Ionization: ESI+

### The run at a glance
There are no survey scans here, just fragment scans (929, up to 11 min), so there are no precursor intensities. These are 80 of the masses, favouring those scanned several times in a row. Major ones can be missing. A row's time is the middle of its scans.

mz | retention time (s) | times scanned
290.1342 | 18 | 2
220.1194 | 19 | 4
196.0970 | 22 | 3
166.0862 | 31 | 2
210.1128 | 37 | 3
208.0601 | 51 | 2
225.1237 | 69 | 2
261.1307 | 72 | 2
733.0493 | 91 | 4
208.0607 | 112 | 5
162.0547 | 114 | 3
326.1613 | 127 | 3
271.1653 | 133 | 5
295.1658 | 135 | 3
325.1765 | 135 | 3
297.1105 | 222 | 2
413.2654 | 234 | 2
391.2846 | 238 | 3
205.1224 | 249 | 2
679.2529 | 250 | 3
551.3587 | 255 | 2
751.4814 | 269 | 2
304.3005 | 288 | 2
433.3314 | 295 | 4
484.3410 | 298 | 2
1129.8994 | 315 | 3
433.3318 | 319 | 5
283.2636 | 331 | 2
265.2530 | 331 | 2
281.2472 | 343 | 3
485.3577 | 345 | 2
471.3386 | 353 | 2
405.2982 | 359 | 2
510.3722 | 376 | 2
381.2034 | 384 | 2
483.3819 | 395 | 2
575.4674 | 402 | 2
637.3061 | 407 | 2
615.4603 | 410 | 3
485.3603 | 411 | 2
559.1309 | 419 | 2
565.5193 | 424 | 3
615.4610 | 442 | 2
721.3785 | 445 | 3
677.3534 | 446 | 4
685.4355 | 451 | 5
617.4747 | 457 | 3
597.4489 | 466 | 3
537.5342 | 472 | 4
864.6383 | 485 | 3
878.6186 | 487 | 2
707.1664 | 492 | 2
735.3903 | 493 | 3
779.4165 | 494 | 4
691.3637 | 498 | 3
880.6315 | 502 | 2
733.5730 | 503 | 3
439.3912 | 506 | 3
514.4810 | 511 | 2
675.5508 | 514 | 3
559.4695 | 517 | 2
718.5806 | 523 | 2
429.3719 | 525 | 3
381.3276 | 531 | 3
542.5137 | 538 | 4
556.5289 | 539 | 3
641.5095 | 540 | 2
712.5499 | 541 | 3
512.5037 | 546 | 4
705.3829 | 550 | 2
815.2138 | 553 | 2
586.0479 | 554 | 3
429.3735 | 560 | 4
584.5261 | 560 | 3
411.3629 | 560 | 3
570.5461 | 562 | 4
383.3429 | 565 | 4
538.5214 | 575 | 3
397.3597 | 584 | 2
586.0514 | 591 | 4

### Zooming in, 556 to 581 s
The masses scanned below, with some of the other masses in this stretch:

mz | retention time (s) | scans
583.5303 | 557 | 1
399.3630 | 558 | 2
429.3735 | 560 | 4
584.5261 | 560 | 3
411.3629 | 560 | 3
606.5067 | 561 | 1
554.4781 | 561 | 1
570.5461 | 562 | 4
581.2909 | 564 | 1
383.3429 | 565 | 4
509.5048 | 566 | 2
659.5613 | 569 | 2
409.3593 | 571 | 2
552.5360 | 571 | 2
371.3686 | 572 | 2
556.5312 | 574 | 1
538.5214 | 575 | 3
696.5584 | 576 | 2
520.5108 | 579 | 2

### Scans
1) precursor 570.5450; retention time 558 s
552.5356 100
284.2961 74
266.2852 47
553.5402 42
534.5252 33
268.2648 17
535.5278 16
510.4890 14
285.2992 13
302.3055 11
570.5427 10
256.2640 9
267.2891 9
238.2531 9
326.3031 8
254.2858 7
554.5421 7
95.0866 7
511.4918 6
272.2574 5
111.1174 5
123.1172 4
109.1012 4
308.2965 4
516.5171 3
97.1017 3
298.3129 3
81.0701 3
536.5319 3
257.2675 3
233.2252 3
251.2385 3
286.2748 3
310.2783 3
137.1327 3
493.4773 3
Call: Neutral losses: H2O to 552.5356, 2 H2O to 534.5252. A weak lead: Cer 35:0;O3, C35H71NO4, [M+H]+.

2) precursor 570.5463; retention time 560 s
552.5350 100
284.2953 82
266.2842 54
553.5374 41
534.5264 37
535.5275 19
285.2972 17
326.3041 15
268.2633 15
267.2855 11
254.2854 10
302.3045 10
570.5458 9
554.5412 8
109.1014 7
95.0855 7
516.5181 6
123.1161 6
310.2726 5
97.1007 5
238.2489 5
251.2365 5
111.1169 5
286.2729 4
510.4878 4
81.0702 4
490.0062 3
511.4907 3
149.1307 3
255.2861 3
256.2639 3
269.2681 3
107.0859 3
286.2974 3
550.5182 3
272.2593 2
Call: Neutral losses: H2O to 552.5350, 2 H2O to 534.5264. A weak lead: Cer 35:0;O3, C35H71NO4, [M+H]+.

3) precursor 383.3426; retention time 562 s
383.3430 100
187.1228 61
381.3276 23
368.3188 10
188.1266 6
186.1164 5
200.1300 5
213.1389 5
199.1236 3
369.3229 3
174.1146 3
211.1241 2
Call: Best ion formula, uncertain: C26H43N2+.

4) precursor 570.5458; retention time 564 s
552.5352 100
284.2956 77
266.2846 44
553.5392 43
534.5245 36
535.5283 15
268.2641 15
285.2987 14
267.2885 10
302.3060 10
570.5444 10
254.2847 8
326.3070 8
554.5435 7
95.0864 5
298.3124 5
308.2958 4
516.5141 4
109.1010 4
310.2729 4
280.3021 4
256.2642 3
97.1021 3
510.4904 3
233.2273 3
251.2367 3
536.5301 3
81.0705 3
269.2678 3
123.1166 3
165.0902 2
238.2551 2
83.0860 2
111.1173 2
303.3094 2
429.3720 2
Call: Neutral losses: H2O to 552.5352, 2 H2O to 534.5245. A weak lead: Cer 35:0;O3, C35H71NO4, [M+H]+.

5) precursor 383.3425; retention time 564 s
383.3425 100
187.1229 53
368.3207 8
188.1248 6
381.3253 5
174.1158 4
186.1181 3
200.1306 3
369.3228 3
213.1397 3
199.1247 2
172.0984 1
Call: Best ion formula, uncertain: C26H43N2+. This scan alone may not settle the call.

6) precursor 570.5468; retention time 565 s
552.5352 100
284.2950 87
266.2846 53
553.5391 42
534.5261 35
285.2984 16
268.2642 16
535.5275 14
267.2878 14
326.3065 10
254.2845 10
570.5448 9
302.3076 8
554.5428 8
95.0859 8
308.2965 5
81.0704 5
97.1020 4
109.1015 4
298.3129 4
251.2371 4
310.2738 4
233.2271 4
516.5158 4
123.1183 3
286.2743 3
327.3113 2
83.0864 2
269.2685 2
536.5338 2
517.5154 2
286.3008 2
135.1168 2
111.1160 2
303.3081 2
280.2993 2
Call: Neutral losses: H2O to 552.5352, 2 H2O to 534.5261. A weak lead: Cer 35:0;O3, C35H71NO4, [M+H]+.

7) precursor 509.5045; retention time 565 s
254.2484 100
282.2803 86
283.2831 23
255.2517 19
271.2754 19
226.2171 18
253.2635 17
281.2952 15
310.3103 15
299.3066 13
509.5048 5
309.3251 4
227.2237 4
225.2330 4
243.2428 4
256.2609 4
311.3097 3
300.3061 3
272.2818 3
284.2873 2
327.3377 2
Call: Tentatively N-[2-(tetradecanoylamino)ethyl]hexadecanamide, CCCCCCCCCCCCCCCC(=O)NCCNC(=O)CCCCCCCCCCCCC or a related isomer (C32H64N2O2, [M+H]+). Class: Fatty Acyls.

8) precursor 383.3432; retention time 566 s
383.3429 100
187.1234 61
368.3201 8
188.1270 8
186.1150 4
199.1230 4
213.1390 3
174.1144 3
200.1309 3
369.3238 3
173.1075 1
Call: Best ion formula, uncertain: C26H43N2+.

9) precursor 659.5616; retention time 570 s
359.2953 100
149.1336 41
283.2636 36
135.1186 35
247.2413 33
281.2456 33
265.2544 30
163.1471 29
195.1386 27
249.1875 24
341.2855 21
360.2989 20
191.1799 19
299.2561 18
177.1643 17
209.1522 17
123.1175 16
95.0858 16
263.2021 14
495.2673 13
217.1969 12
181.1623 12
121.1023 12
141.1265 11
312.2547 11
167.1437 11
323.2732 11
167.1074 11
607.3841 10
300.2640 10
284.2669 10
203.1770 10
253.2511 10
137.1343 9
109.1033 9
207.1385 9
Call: Likely formula C42H74O5 ([M+H]+, ion C42H75O5+). Class: Steroids and steroid derivatives.

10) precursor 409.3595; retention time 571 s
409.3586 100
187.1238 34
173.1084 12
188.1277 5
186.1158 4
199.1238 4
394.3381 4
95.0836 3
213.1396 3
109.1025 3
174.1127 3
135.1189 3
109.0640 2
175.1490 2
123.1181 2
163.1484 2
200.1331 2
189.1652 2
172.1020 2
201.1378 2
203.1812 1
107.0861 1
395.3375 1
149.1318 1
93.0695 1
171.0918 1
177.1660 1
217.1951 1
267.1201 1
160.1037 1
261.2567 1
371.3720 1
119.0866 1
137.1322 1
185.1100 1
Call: Fragments with one fitting formula: 163.1484 C12H19+, 123.1181 C9H15+, 109.1025 C8H13+. No confident formula. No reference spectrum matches.

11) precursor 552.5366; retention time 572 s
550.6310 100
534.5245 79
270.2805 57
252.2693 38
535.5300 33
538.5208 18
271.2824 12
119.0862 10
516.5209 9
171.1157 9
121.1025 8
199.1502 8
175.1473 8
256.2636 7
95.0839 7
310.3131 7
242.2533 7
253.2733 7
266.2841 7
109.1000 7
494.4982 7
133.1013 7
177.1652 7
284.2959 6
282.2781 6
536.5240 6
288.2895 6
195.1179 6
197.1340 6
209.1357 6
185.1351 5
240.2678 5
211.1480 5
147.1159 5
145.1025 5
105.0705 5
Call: Neutral losses: H2O to 534.5245. Composition C35H70NO3+; not identified further. Class: Sphingolipids.

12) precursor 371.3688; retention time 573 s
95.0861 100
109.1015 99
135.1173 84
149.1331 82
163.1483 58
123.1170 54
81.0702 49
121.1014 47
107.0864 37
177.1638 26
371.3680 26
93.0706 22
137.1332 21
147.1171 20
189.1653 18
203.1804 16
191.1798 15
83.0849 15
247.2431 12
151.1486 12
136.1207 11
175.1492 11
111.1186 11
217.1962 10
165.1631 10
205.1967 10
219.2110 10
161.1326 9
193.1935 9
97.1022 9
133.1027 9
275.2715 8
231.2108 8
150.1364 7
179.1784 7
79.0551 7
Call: Composition C27H47+; not identified further. Class: Steroids and steroid derivatives.

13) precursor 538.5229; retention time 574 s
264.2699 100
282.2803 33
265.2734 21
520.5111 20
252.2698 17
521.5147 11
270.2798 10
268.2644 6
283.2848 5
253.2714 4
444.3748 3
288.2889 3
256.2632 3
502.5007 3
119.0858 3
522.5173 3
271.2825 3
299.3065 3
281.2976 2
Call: C34H67NO3, [M+H]+: Cer 18:1;O2/16:0 or an isomer (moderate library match). Class: ceramide.

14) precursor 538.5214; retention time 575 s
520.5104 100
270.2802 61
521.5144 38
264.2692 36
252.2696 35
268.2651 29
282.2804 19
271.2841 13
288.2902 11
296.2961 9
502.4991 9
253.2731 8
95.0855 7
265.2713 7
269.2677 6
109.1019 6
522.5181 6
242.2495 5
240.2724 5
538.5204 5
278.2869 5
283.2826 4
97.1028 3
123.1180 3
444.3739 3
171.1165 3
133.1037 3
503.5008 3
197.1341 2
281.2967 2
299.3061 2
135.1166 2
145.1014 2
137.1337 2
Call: [M+H]+ of Cer 18:1;O2/16:0, C34H67NO3 (rule-based lipid annotation).

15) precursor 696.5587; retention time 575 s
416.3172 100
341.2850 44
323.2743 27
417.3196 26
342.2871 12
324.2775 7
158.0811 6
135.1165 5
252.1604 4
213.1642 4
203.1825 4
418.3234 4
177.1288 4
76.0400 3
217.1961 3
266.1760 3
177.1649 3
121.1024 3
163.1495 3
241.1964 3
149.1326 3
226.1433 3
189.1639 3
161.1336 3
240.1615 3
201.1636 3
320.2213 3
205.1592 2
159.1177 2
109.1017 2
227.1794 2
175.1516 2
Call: Tentatively CCCCCC=CCC=CCCCCCCCC(=O)OC1CCC2(C)C(CCC3C2CCC2(C)C(C(C)CCC(=O)NCC(=O)O)CCC32)C1 or a related isomer (C44H73NO5, [M+H]+). Class: Steroids and steroid derivatives.

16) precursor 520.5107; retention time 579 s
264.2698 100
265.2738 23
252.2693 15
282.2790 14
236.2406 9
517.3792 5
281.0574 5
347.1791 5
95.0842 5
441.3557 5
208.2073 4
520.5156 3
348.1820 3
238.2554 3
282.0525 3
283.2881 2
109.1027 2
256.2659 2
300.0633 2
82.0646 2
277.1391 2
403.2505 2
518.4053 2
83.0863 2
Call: Comes out with scan 14, and together they fit one molecule, C34H67NO3, as [M+H]+ there and [M+H-H2O]+ here. So this ion is probably C34H66NO2+.

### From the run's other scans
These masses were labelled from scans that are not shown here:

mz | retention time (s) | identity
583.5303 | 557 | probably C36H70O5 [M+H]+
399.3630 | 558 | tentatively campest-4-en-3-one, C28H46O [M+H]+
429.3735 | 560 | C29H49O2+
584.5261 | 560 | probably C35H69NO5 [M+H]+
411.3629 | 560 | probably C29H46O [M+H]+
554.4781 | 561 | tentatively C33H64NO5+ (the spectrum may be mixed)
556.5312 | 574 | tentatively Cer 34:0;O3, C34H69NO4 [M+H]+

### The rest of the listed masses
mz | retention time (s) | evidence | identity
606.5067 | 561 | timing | probably [M+Na]+ of the molecule that gives 584.5261 (C35H69NO5)
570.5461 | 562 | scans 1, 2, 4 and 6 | tentatively Cer 35:0;O3, C35H71NO4 [M+H]+
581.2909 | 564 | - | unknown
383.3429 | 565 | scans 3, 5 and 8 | tentatively C26H43N2+
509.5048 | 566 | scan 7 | tentatively N-[2-(tetradecanoylamino)ethyl]hexadecanamide or an isomer, C32H64N2O2 [M+H]+, usually a lab contaminant
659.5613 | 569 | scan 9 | probably C42H74O5 [M+H]+
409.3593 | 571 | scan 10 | unknown
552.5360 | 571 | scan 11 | C35H70NO3+
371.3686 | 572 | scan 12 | C27H47+
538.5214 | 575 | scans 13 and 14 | Cer 18:1;O2/16:0, C34H67NO3 [M+H]+
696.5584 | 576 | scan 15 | tentatively CCCCCC=CCC=CCCCCCCCC(=O)OC1CCC2(C)C(CCC3C2CCC2(C)C(C(C)CCC(=O)NCC(=O)O)CCC32)C1 or an isomer, C44H73NO5 [M+H]+
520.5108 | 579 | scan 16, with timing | probably [M+H-H2O]+ of the molecule that gives 538.5214 (Cer 18:1;O2/16:0)

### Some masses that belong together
- At 560 s, 2 masses probably come from one molecule, C35H69NO5: 584.5261 [M+H]+ and 606.5067 [M+Na]+.
- At 575 s, 2 masses probably come from one molecule, Cer 18:1;O2/16:0 (C34H67NO3): 538.5214 [M+H]+ and 520.5108 [M+H-H2O]+.